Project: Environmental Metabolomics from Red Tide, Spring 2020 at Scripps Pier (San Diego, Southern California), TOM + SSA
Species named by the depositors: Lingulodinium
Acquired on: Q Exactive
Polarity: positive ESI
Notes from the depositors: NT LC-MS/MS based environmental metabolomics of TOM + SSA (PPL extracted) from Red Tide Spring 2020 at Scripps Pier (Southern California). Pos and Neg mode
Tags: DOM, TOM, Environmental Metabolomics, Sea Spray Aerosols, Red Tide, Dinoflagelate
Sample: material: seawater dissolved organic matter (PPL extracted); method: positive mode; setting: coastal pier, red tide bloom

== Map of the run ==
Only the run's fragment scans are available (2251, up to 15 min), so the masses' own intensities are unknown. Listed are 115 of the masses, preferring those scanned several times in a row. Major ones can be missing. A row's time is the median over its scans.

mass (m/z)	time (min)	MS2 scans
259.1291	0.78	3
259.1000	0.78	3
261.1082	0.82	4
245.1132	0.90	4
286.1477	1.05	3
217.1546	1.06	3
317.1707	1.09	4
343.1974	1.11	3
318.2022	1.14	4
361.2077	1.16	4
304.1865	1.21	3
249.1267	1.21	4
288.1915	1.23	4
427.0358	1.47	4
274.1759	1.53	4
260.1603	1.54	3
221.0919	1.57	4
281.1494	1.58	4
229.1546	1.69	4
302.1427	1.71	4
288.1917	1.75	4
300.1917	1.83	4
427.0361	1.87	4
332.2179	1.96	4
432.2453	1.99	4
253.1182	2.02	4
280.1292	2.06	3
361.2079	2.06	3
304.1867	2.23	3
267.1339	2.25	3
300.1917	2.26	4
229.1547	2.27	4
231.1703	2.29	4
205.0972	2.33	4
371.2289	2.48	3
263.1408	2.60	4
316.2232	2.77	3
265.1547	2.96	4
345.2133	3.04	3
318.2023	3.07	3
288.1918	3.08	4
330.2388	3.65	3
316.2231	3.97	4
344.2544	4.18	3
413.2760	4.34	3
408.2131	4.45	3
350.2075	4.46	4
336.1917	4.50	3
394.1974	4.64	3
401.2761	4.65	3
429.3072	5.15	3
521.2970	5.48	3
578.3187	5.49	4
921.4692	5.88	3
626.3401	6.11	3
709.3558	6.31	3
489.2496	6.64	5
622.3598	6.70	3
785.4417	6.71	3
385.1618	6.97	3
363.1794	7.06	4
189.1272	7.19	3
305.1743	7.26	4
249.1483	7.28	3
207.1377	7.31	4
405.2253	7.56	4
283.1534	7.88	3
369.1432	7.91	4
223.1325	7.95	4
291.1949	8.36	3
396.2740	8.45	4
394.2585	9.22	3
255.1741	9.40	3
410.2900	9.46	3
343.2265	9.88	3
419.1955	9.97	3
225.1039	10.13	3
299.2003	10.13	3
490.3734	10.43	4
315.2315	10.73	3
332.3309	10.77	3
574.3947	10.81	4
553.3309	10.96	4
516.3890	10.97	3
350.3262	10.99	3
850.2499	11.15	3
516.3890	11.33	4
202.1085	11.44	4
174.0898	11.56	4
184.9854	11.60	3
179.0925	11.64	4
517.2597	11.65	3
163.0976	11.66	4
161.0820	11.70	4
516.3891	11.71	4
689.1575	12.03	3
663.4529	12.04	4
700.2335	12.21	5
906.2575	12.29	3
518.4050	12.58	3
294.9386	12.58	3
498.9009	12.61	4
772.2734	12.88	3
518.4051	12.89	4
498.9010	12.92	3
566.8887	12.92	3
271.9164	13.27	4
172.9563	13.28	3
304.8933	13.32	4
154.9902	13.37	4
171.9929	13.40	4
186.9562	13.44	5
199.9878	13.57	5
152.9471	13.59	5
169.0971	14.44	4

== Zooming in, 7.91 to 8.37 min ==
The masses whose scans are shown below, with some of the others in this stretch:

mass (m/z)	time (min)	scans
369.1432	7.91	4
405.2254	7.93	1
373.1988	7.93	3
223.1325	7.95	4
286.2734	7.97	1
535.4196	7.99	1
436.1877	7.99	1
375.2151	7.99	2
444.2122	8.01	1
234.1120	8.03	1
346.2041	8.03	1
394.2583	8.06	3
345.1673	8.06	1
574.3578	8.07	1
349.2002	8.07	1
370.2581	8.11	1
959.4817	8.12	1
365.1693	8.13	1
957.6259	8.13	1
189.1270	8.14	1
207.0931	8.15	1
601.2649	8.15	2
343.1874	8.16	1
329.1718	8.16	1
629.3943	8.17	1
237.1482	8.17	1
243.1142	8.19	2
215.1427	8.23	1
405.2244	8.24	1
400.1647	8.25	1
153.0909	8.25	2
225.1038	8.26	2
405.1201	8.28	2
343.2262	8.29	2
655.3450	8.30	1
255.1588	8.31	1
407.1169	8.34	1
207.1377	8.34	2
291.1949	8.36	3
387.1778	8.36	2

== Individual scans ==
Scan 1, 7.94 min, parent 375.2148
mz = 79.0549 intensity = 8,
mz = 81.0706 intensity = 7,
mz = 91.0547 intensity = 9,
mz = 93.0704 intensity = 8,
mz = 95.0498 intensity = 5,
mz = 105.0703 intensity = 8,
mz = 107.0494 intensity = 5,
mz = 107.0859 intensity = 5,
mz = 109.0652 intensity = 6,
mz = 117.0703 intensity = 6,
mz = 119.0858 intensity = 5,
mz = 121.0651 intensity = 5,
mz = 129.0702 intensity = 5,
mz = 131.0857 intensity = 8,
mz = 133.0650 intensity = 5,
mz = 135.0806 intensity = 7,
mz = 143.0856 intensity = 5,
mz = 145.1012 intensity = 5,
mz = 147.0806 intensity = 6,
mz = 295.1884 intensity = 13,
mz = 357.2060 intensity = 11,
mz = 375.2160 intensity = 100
Ion formula C22H31O5+; adduct and structure open. A better scan would help confirm this.
Peak assignments: m/z 375.2160 C22H31O5+ precursor | m/z 357.2060 C22H29O4+ loss of H2O | m/z 147.0806 C10H11O+ | m/z 145.1012 C11H13+ | m/z 143.0856 C11H11+ | m/z 135.0806 C9H11O+ | m/z 133.0650 C9H9O+ | m/z 131.0857 C10H11+ | m/z 129.0702 C10H9+ | m/z 121.0651 C8H9O+ | m/z 119.0858 C9H11+ | m/z 117.0703 C9H9+ | m/z 109.0652 C7H9O+ | m/z 107.0859 C8H11+ | m/z 107.0494 C7H7O+ | m/z 105.0703 C8H9+ | m/z 95.0498 C6H7O+ | m/z 93.0704 C7H9+ | m/z 91.0547 C7H7+ | m/z 81.0706 C6H9+ | m/z 79.0549 C6H7+

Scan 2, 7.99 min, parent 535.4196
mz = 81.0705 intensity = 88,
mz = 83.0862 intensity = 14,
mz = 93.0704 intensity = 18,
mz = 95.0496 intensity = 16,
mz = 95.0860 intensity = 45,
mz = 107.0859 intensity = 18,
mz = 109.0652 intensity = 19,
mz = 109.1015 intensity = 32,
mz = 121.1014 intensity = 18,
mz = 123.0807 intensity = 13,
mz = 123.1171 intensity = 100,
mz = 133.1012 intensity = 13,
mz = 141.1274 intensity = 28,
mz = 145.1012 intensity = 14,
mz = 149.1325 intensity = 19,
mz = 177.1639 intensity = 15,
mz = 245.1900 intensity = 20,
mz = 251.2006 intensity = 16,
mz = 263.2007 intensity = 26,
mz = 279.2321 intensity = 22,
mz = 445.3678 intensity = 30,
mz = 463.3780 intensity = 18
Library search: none. Tentative formulas, best first: C29H59O8+, score 0.81. If right, neutral C29H58O8, [M+H]+. Under C29H59O8+: peaks explained: 463.3780 C29H51O4+, 445.3678 C29H49O3+, 279.2321 C18H31O2+, 263.2007 C17H27O2+, 251.2006 C16H27O2+, 245.1900 C17H25O+, 177.1639 C13H21+, 149.1325 C11H17+, 145.1012 C11H13+, 141.1274 C9H17O+, 133.1012 C10H13+, 123.1171 C9H15+, 123.0807 C8H11O+, 121.1014 C9H13+, 109.1015 C8H13+, 109.0652 C7H9O+, 107.0859 C8H11+, 95.0860 C7H11+, 95.0496 C6H7O+, 93.0704 C7H9+, 83.0862 C6H11+, 81.0705 C6H9+.

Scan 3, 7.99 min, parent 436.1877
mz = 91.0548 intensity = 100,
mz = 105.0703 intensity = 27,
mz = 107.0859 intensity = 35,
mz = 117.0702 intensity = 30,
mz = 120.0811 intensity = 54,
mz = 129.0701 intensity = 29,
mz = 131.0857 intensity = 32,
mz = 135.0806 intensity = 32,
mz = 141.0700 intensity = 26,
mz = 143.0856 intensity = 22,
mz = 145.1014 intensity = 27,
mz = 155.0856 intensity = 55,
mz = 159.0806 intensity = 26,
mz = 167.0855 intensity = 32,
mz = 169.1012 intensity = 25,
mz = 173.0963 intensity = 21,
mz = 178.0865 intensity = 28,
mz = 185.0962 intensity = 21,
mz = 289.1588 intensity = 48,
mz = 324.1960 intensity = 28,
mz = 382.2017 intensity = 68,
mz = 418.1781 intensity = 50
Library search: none. Tentative formulas, best first: C23H31ClNO5+, score 0.19. Neutral losses: H2O to 418.1781. Fragments with one fitting formula: 169.1012 C13H13+, 155.0856 C12H11+, 145.1014 C11H13+, 143.0856 C11H11+, 141.0700 C11H9+, 135.0806 C9H11O+, 131.0857 C10H11+, 129.0701 C10H9+, 117.0702 C9H9+, 107.0859 C8H11+, 105.0703 C8H9+, 91.0548 C7H7+.

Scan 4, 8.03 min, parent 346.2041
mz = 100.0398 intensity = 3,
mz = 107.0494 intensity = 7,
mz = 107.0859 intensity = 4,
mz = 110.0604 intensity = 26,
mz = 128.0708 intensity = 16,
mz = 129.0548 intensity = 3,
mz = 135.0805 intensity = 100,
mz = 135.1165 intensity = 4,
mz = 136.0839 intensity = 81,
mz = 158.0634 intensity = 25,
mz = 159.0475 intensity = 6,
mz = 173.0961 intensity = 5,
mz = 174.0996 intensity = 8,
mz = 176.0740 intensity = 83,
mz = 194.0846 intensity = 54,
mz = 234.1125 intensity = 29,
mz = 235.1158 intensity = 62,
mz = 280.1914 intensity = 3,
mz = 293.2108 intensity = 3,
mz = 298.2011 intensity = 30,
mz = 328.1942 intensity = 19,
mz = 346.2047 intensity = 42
Tentative composition C17H32NO4S+. A better scan would help confirm this.
Peak assignments: m/z 346.2047 C17H32NO4S+ precursor | m/z 328.1942 C17H30NO3S+ loss of H2O | m/z 298.2011 C16H28NO4+ loss of CH4S | m/z 235.1158 C14H19OS+ | m/z 194.0846 C7H16NO3S+ | m/z 176.0740 C7H14NO2S+ | m/z 173.0961 C12H13O+ | m/z 159.0475 C7H11O2S+ | m/z 158.0634 C7H12NOS+ | m/z 135.0805 C9H11O+ | m/z 128.0708 C6H10NO2+ | m/z 110.0604 C6H8NO+ | m/z 107.0494 C7H7O+

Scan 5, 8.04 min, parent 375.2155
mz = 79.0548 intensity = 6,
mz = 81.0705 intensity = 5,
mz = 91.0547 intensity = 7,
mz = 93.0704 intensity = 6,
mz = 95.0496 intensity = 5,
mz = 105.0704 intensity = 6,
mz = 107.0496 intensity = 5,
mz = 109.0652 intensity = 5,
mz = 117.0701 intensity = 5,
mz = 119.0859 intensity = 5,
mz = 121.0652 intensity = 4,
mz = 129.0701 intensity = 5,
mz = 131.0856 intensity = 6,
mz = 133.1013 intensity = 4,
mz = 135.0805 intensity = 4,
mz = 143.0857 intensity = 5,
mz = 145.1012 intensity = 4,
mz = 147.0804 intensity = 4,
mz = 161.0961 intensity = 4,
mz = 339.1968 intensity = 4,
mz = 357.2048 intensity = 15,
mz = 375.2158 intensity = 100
Ion formula C22H31O5+; adduct and structure open.
Peak assignments: m/z 375.2158 C22H31O5+ precursor | m/z 339.1968 C22H27O3+ loss of 2 H2O | m/z 161.0961 C11H13O+ | m/z 147.0804 C10H11O+ | m/z 145.1012 C11H13+ | m/z 143.0857 C11H11+ | m/z 135.0805 C9H11O+ | m/z 133.1013 C10H13+ | m/z 131.0856 C10H11+ | m/z 129.0701 C10H9+ | m/z 121.0652 C8H9O+ | m/z 119.0859 C9H11+ | m/z 117.0701 C9H9+ | m/z 109.0652 C7H9O+ | m/z 107.0496 C7H7O+ | m/z 105.0704 C8H9+ | m/z 95.0496 C6H7O+ | m/z 93.0704 C7H9+ | m/z 91.0547 C7H7+ | m/z 81.0705 C6H9+ | m/z 79.0548 C6H7+

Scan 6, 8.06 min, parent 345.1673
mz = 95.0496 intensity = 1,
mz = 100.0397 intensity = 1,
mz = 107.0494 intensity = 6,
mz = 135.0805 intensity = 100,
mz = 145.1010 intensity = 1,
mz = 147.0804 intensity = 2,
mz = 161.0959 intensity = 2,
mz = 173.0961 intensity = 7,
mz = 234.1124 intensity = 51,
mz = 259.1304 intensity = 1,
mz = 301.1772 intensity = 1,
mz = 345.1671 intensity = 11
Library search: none. No confident formula. Fragments with one fitting formula: 135.0805 C9H11O+, 107.0494 C7H7O+.

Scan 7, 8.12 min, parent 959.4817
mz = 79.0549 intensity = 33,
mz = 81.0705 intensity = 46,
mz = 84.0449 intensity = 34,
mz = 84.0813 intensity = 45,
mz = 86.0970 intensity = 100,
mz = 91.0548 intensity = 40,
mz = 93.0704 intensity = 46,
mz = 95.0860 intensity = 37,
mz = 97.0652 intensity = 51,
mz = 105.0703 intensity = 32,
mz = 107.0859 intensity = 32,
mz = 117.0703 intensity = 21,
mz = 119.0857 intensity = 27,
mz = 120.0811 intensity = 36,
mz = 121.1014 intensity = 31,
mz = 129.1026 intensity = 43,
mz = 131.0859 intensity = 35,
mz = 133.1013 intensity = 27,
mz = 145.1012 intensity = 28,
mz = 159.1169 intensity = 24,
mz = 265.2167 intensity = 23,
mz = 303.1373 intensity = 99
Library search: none. No confident formula. Fragments with one fitting formula: 159.1169 C12H15+, 145.1012 C11H13+, 133.1013 C10H13+, 131.0859 C10H11+, 121.1014 C9H13+, 119.0857 C9H11+, 117.0703 C9H9+, 107.0859 C8H11+, 105.0703 C8H9+, 97.0652 C6H9O+, 95.0860 C7H11+, 93.0704 C7H9+, 91.0548 C7H7+, 86.0970 C5H12N+, 84.0813 C5H10N+, 84.0449 C4H6NO+, 81.0705 C6H9+.

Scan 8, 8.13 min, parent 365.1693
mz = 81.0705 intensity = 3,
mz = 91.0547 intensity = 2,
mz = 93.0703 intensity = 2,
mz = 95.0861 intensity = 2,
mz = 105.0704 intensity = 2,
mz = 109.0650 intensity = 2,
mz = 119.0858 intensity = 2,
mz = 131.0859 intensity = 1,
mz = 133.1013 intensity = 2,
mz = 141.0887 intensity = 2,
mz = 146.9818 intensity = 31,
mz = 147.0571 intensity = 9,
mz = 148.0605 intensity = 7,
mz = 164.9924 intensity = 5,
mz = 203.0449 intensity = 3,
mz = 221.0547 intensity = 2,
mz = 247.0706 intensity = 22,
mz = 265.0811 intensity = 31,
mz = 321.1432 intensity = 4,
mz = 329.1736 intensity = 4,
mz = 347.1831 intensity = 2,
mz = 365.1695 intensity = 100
Likely bis(2-butoxyethyl) 2-hydroxyethyl phosphate, CCCCOCCOP(=O)(OCCO)OCCOCCCC (C14H31O7P, [M+Na]+). Class: Organic phosphoric acids and derivatives.
Possible structures for C14H31O7P [M+Na]+ (probability): bis(2-butoxyethyl) 2-hydroxyethyl phosphate, CCCCOCCOP(=O)(OCCO)OCCOCCCC (0.70) | something else (0.30)
Peak assignments: m/z 365.1695 C14H31NaO7P+ precursor | m/z 329.1736 C13H30O7P+ loss of CHNa | m/z 321.1432 C12H27NaO6P+ loss of C2H4O | m/z 265.0811 C8H19NaO6P+ | m/z 247.0706 C8H17NaO5P+ | m/z 221.0547 C6H15NaO5P+ | m/z 203.0449 C6H13NaO4P+ | m/z 164.9924 C2H7NaO5P+ | m/z 146.9818 C2H5NaO4P+ | m/z 141.0887 C6H14NaO2+ | m/z 133.1013 C10H13+ | m/z 131.0859 C10H11+ | m/z 119.0858 C9H11+ | m/z 109.0650 C7H9O+ | m/z 105.0704 C8H9+ | m/z 95.0861 C7H11+ | m/z 93.0703 C7H9+ | m/z 91.0547 C7H7+ | m/z 81.0705 C6H9+

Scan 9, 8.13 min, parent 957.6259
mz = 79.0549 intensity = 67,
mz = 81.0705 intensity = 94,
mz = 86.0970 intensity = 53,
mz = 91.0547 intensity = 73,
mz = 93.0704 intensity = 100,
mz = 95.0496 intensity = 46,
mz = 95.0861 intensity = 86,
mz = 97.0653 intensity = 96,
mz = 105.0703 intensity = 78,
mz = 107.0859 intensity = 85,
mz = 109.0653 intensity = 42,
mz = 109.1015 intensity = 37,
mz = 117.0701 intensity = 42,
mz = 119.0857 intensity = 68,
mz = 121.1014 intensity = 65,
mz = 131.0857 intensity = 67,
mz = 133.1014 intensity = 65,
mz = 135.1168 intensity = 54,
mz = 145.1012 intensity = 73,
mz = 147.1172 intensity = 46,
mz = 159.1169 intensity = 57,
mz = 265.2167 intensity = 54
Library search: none. No confident formula. Fragments with one fitting formula: 159.1169 C12H15+, 147.1172 C11H15+, 145.1012 C11H13+, 135.1168 C10H15+, 133.1014 C10H13+, 131.0857 C10H11+, 121.1014 C9H13+, 119.0857 C9H11+, 117.0701 C9H9+, 109.1015 C8H13+, 109.0653 C7H9O+, 107.0859 C8H11+, 105.0703 C8H9+, 97.0653 C6H9O+, 95.0861 C7H11+, 95.0496 C6H7O+, 93.0704 C7H9+, 91.0547 C7H7+, 86.0970 C5H12N+, 81.0705 C6H9+, 79.0549 C6H7+.

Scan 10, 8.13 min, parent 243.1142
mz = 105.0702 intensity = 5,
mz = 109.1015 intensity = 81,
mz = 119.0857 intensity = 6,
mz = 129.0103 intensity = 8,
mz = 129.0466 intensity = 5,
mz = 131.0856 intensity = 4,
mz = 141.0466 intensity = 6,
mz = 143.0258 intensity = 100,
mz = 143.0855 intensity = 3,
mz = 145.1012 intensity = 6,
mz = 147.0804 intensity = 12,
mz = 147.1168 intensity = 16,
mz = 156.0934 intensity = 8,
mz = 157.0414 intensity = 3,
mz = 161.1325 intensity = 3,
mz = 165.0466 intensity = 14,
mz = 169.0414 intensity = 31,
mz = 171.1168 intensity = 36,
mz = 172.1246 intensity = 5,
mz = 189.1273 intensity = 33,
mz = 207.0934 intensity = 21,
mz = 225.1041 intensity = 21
C13H20ClO2+; most likely C13H19ClO2 as [M+H]+. No structure assigned.
Peak assignments: m/z 225.1041 C13H18ClO+ loss of H2O | m/z 207.0934 C13H16Cl+ loss of 2 H2O | m/z 189.1273 C13H17O+ | m/z 171.1168 C13H15+ | m/z 169.0414 C9H10ClO+ loss of C4H10O | m/z 165.0466 C10H10Cl+ | m/z 147.1168 C11H15+ loss of C2H5ClO2 | m/z 147.0804 C10H11O+ | m/z 145.1012 C11H13+ | m/z 143.0258 C7H8ClO+ | m/z 141.0466 C8H10Cl+ | m/z 129.0466 C7H10Cl+ | m/z 129.0103 C6H6ClO+ | m/z 119.0857 C9H11+ | m/z 109.1015 C8H13+ | m/z 105.0702 C8H9+

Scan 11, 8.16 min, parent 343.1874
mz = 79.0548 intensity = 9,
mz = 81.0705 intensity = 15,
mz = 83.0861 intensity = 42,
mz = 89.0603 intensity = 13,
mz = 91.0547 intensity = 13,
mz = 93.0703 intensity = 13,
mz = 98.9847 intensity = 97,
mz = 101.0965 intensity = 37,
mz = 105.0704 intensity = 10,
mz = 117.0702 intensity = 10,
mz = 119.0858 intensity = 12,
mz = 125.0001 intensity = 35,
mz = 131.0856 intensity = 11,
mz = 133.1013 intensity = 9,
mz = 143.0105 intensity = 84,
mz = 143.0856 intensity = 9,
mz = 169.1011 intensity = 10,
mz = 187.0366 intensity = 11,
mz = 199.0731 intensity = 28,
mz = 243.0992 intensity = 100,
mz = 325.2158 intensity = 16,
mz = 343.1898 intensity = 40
Elutes with scan 8, and together they fit one molecule, C14H31O7P, as [M+Na]+ there and [M+H]+ here. [M+H]+ of C14H31O7P; best candidate, uncertain: bis(2-butoxyethyl) 2-hydroxyethyl phosphate, CCCCOCCOP(=O)(OCCO)OCCOCCCC. Class: Organic phosphoric acids and derivatives.
Possible structures for C14H31O7P [M+H]+ (probability): bis(2-butoxyethyl) 2-hydroxyethyl phosphate, CCCCOCCOP(=O)(OCCO)OCCOCCCC (0.59) | CCCCOCCOCCOP(=O)(O)OCCOCCCC (in silico) (0.05) | something else (0.36)
Peak assignments: m/z 343.1898 C14H32O7P+ precursor | m/z 243.0992 C8H20O6P+ | m/z 199.0731 C6H16O5P+ | m/z 187.0366 C4H12O6P+ | m/z 169.1011 C13H13+ | m/z 143.0856 C11H11+ | m/z 143.0105 C2H8O5P+ | m/z 133.1013 C10H13+ | m/z 131.0856 C10H11+ | m/z 125.0001 C2H6O4P+ | m/z 119.0858 C9H11+ | m/z 117.0702 C9H9+ | m/z 105.0704 C8H9+ | m/z 101.0965 C6H13O+ | m/z 98.9847 H4O4P+ | m/z 93.0703 C7H9+ | m/z 91.0547 C7H7+ | m/z 89.0603 C4H9O2+ | m/z 83.0861 C6H11+ | m/z 81.0705 C6H9+ | m/z 79.0548 C6H7+

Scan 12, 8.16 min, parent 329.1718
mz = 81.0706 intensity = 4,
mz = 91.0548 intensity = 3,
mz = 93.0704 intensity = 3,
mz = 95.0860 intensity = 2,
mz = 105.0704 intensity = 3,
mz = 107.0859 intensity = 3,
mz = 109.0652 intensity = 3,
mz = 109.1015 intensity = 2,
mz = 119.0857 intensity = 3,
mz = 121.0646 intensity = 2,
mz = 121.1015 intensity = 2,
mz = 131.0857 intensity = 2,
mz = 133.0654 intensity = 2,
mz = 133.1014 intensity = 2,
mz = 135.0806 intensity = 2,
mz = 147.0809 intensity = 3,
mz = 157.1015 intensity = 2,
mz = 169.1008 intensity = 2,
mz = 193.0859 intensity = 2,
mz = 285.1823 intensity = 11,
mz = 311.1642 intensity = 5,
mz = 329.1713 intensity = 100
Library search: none. No confident formula. Neutral losses: CO2 to 285.1823. Fragments with one fitting formula: 157.1015 C12H13+, 135.0806 C9H11O+, 133.1014 C10H13+, 131.0857 C10H11+, 121.1015 C9H13+, 121.0646 C8H9O+, 119.0857 C9H11+, 109.1015 C8H13+, 109.0652 C7H9O+, 107.0859 C8H11+, 105.0704 C8H9+, 95.0860 C7H11+, 93.0704 C7H9+, 91.0548 C7H7+, 81.0706 C6H9+.

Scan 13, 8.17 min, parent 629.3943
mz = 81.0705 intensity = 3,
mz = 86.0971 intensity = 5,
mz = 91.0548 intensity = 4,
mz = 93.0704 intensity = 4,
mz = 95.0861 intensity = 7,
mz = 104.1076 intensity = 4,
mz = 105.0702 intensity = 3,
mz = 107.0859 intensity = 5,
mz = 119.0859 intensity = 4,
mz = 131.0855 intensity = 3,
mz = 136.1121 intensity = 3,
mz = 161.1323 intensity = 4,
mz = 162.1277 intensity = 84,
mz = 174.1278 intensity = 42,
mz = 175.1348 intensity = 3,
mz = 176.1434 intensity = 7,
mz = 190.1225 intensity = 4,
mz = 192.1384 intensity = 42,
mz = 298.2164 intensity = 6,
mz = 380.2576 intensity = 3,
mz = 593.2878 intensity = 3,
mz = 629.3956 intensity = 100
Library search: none. Tentative formulas, best first: C39H53N2O5+, score 0.31. Fragments with one fitting formula: 174.1278 C12H16N+, 162.1277 C11H16N+, 119.0859 C9H11+, 107.0859 C8H11+, 95.0861 C7H11+, 93.0704 C7H9+, 91.0548 C7H7+, 86.0971 C5H12N+.

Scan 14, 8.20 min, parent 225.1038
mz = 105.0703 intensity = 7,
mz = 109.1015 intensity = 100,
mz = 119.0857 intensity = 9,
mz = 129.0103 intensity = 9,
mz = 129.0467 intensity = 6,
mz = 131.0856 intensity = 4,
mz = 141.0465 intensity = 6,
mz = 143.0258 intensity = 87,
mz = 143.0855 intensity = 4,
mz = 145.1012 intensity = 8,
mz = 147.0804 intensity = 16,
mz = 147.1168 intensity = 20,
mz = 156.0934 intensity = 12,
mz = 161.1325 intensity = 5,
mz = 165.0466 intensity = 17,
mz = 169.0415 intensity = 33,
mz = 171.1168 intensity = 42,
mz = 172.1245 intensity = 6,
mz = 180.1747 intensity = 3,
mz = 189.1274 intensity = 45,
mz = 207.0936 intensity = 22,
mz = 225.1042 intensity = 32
Comes out with scan 10, and the two masses fit one molecule, C13H19ClO2, as [M+H]+ there and [M+H-H2O]+ here. So this ion is probably C13H18ClO+.
Peak assignments: m/z 225.1042 C13H18ClO+ precursor | m/z 207.0936 C13H16Cl+ loss of H2O | m/z 189.1274 C13H17O+ loss of HCl | m/z 171.1168 C13H15+ | m/z 169.0415 C9H10ClO+ loss of C4H8 | m/z 165.0466 C10H10Cl+ loss of C3H8O | m/z 161.1325 C12H17+ loss of CHClO | m/z 147.1168 C11H15+ loss of C2H3ClO | m/z 147.0804 C10H11O+ loss of C3H7Cl | m/z 145.1012 C11H13+ loss of C2H5ClO | m/z 143.0258 C7H8ClO+ loss of C6H10 | m/z 141.0465 C8H10Cl+ loss of C5H8O | m/z 131.0856 C10H11+ loss of C3H7ClO | m/z 129.0467 C7H10Cl+ loss of C6H8O | m/z 129.0103 C6H6ClO+ loss of C7H12 | m/z 119.0857 C9H11+ | m/z 109.1015 C8H13+ | m/z 105.0703 C8H9+

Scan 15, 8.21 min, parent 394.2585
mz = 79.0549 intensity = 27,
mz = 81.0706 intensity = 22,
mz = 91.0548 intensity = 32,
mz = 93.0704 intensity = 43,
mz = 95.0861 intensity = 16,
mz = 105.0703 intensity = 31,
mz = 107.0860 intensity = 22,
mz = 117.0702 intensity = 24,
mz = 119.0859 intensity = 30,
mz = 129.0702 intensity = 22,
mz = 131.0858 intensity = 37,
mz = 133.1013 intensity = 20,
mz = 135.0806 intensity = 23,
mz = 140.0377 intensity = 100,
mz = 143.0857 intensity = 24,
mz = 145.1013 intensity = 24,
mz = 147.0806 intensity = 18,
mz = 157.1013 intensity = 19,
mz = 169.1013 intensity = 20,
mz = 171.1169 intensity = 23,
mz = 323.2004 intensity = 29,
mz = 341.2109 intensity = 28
Ion formula C22H36NO5+; adduct and structure open.
Peak assignments: m/z 341.2109 C22H29O3+ loss of 2 H2O + NH3 | m/z 323.2004 C22H27O2+ | m/z 171.1169 C13H15+ | m/z 169.1013 C13H13+ | m/z 157.1013 C12H13+ | m/z 147.0806 C10H11O+ | m/z 145.1013 C11H13+ | m/z 143.0857 C11H11+ | m/z 135.0806 C9H11O+ | m/z 133.1013 C10H13+ | m/z 131.0858 C10H11+ | m/z 129.0702 C10H9+ | m/z 119.0859 C9H11+ | m/z 117.0702 C9H9+ | m/z 107.0860 C8H11+ | m/z 105.0703 C8H9+ | m/z 95.0861 C7H11+ | m/z 93.0704 C7H9+ | m/z 91.0548 C7H7+ | m/z 81.0706 C6H9+ | m/z 79.0549 C6H7+

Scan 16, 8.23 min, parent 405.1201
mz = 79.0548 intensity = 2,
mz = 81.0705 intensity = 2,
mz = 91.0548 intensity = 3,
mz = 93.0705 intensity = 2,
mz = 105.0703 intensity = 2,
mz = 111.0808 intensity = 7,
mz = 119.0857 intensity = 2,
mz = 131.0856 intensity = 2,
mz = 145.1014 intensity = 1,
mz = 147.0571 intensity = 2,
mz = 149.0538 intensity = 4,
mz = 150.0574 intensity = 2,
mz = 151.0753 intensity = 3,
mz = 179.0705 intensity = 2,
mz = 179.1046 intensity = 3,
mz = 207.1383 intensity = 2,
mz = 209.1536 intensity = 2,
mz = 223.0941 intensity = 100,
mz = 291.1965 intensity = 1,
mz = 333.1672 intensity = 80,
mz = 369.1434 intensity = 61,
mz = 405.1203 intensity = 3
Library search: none. No confident formula. Neutral losses: HCl to 369.1434. Fragments with one fitting formula: 111.0808 C7H11O+.

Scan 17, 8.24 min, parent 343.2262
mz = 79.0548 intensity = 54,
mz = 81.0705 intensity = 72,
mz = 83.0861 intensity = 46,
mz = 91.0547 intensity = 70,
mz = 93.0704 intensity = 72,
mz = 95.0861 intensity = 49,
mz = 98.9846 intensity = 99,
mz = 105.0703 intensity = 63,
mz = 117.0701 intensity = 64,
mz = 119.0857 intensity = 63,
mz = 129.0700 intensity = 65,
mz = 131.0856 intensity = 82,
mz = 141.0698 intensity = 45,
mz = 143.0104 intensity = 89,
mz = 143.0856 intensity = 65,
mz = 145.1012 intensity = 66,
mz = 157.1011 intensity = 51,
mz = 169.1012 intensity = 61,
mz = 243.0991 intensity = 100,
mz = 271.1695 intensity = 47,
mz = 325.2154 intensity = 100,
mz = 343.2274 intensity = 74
Ion formula C22H31O3+; adduct and structure open.
Peak assignments: m/z 343.2274 C22H31O3+ precursor | m/z 325.2154 C22H29O2+ loss of H2O | m/z 271.1695 C18H23O2+ loss of C4H8O | m/z 169.1012 C13H13+ | m/z 157.1011 C12H13+ | m/z 145.1012 C11H13+ | m/z 143.0856 C11H11+ | m/z 141.0698 C11H9+ | m/z 131.0856 C10H11+ | m/z 129.0700 C10H9+ | m/z 119.0857 C9H11+ | m/z 117.0701 C9H9+ | m/z 105.0703 C8H9+ | m/z 95.0861 C7H11+ | m/z 93.0704 C7H9+ | m/z 91.0547 C7H7+ | m/z 83.0861 C6H11+ | m/z 81.0705 C6H9+ | m/z 79.0548 C6H7+

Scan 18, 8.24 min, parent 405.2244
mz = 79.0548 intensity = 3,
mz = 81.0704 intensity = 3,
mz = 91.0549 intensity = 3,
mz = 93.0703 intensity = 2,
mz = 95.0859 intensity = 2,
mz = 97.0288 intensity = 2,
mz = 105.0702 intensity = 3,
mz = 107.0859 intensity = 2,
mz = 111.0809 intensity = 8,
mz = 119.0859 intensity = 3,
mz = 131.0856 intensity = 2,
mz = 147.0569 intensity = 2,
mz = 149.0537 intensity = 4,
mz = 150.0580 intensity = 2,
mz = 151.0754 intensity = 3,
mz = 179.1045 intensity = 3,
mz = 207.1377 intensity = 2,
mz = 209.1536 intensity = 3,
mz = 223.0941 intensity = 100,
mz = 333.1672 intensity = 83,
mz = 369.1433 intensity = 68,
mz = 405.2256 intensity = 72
C21H34NaO6+; most likely C21H34O6 as [M+Na]+. No structure assigned.
Peak assignments: m/z 405.2256 C21H34NaO6+ precursor | m/z 333.1672 C17H26NaO5+ loss of C4H8O | m/z 223.0941 C10H16NaO4+ | m/z 111.0809 C7H11O+

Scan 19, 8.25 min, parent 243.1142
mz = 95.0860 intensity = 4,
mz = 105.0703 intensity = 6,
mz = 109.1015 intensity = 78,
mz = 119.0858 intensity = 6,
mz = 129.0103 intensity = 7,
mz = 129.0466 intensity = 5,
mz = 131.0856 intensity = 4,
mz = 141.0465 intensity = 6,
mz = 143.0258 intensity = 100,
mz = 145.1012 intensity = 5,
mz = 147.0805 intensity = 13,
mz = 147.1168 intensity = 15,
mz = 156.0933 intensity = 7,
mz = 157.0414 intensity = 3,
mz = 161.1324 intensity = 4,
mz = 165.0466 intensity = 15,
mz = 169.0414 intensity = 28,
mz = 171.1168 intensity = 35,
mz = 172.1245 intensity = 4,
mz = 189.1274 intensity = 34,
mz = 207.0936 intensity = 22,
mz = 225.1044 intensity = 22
C13H20ClO2+; most likely C13H19ClO2 as [M+H]+. No structure assigned.
Peak assignments: m/z 225.1044 C13H18ClO+ loss of H2O | m/z 207.0936 C13H16Cl+ loss of 2 H2O | m/z 189.1274 C13H17O+ | m/z 171.1168 C13H15+ | m/z 169.0414 C9H10ClO+ loss of C4H10O | m/z 165.0466 C10H10Cl+ | m/z 147.1168 C11H15+ loss of C2H5ClO2 | m/z 147.0805 C10H11O+ | m/z 145.1012 C11H13+ | m/z 143.0258 C7H8ClO+ | m/z 141.0465 C8H10Cl+ | m/z 131.0856 C10H11+ | m/z 129.0466 C7H10Cl+ | m/z 129.0103 C6H6ClO+ | m/z 119.0858 C9H11+ | m/z 109.1015 C8H13+ | m/z 105.0703 C8H9+

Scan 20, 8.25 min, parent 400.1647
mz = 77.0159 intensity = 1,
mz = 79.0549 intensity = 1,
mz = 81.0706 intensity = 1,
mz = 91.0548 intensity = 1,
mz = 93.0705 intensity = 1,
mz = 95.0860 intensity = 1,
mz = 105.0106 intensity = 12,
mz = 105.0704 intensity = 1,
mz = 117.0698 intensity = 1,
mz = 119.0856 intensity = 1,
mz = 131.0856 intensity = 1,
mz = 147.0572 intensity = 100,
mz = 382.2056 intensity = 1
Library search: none. Tentative formulas, best first: C15H32NO7P2+, score 0.59.

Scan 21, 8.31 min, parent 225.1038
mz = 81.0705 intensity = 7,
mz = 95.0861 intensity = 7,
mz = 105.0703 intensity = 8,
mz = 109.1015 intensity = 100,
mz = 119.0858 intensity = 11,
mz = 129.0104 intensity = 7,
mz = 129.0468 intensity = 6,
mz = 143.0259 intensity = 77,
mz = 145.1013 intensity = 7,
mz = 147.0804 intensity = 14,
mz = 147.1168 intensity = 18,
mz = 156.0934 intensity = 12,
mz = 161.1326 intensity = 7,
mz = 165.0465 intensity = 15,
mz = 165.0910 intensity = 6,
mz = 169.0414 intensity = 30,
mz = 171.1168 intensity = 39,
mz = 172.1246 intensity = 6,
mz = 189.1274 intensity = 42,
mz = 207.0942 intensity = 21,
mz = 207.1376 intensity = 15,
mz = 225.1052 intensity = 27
Appears at about the same time as scan 10, and together they fit one molecule, C13H19ClO2, as [M+H]+ there and [M+H-H2O]+ here. That would make the ion C13H18ClO+.
Peak assignments: m/z 225.1052 C13H18ClO+ precursor | m/z 207.0942 C13H16Cl+ loss of H2O | m/z 189.1274 C13H17O+ loss of HCl | m/z 171.1168 C13H15+ | m/z 169.0414 C9H10ClO+ loss of C4H8 | m/z 165.0465 C10H10Cl+ loss of C3H8O | m/z 161.1326 C12H17+ loss of CHClO | m/z 147.1168 C11H15+ loss of C2H3ClO | m/z 147.0804 C10H11O+ loss of C3H7Cl | m/z 145.1013 C11H13+ loss of C2H5ClO | m/z 143.0259 C7H8ClO+ loss of C6H10 | m/z 129.0468 C7H10Cl+ loss of C6H8O | m/z 129.0104 C6H6ClO+ loss of C7H12 | m/z 119.0858 C9H11+ | m/z 109.1015 C8H13+ | m/z 105.0703 C8H9+ | m/z 95.0861 C7H11+ | m/z 81.0705 C6H9+

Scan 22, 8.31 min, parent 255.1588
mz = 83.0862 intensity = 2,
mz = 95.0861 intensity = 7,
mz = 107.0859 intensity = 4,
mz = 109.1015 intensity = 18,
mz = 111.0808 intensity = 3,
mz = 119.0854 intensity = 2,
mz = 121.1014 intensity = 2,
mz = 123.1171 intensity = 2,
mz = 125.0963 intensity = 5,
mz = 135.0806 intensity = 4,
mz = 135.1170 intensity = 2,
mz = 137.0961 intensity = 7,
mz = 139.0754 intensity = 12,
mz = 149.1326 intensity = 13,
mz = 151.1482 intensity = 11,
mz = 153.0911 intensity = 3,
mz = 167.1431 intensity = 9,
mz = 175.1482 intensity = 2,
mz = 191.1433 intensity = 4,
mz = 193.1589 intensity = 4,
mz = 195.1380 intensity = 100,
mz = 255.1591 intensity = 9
Ion formula C14H23O4+; adduct and structure open.
Peak assignments: m/z 255.1591 C14H23O4+ precursor | m/z 195.1380 C12H19O2+ loss of C2H4O2 | m/z 193.1589 C13H21O+ loss of CH2O3 | m/z 167.1431 C11H19O+ loss of C3H4O3 | m/z 151.1482 C11H19+ | m/z 149.1326 C11H17+ | m/z 139.0754 C8H11O2+ | m/z 137.0961 C9H13O+ | m/z 135.0806 C9H11O+ | m/z 125.0963 C8H13O+ | m/z 109.1015 C8H13+ | m/z 95.0861 C7H11+

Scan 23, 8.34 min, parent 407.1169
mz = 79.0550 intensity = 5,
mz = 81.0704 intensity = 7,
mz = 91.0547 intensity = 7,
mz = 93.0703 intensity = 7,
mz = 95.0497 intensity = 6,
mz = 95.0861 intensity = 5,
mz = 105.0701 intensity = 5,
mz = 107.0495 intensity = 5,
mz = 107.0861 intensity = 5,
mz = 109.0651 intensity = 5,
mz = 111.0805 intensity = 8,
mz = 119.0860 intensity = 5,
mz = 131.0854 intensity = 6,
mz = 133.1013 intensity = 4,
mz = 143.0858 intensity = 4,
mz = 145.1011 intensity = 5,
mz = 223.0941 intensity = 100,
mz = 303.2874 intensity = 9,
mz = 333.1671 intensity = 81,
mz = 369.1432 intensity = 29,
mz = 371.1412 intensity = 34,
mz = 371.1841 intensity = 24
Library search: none. No confident formula. Neutral losses: HCl to 371.1412. Fragments with one fitting formula: 145.1011 C11H13+, 131.0854 C10H11+, 111.0805 C7H11O+, 109.0651 C7H9O+, 107.0861 C8H11+, 105.0701 C8H9+, 95.0861 C7H11+, 95.0497 C6H7O+, 93.0703 C7H9+, 91.0547 C7H7+, 81.0704 C6H9+.

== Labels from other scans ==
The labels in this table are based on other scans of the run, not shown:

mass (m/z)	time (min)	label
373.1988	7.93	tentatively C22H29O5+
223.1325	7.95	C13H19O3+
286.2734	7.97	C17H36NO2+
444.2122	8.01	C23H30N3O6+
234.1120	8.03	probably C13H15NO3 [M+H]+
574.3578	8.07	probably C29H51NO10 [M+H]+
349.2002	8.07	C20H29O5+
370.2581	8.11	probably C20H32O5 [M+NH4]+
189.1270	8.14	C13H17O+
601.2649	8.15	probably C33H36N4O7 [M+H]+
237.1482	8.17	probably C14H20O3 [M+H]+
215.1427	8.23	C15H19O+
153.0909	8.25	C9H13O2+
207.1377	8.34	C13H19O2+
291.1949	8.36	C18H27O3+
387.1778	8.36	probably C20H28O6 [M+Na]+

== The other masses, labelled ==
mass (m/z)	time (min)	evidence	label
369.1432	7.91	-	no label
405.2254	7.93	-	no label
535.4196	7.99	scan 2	no label
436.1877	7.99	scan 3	no label
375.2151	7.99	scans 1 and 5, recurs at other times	probably C22H31O5+ (perhaps background, or a peak's tail)
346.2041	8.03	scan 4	tentatively C17H32NO4S+
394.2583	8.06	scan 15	C22H36NO5+
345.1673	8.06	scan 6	no label
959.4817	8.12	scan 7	no label
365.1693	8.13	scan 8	likely bis(2-butoxyethyl) 2-hydroxyethyl phosphate, C14H31O7P [M+Na]+, usually a lab contaminant
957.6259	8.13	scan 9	no label
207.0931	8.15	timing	probably [M+H-2H2O]+ of the molecule that gives 243.1142 (C13H19ClO2)
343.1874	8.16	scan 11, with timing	probably [M+H]+ of the molecule that gives 365.1693 (likely bis(2-butoxyethyl) 2-hydroxyethyl phosphate), usually a lab contaminant
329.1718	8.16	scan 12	no label
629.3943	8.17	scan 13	no label
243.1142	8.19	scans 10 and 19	probably C13H19ClO2 [M+H]+
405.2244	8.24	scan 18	probably C21H34O6 [M+Na]+
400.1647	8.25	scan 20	no label
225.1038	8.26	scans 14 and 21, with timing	probably [M+H-H2O]+ of the molecule that gives 243.1142 (C13H19ClO2)
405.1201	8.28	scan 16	no label
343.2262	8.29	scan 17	C22H31O3+
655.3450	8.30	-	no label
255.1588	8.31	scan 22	C14H23O4+
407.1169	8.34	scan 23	no label

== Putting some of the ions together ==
- At 8.13 min, 2 masses probably come from one molecule, likely bis(2-butoxyethyl) 2-hydroxyethyl phosphate (C14H31O7P), usually a lab contaminant: 365.1693 [M+Na]+ and 343.1874 [M+H]+.
- At 8.19 min, 3 masses probably come from one molecule, C13H19ClO2: 243.1142 [M+H]+, 225.1038 [M+H-H2O]+ and 207.0931 [M+H-2H2O]+.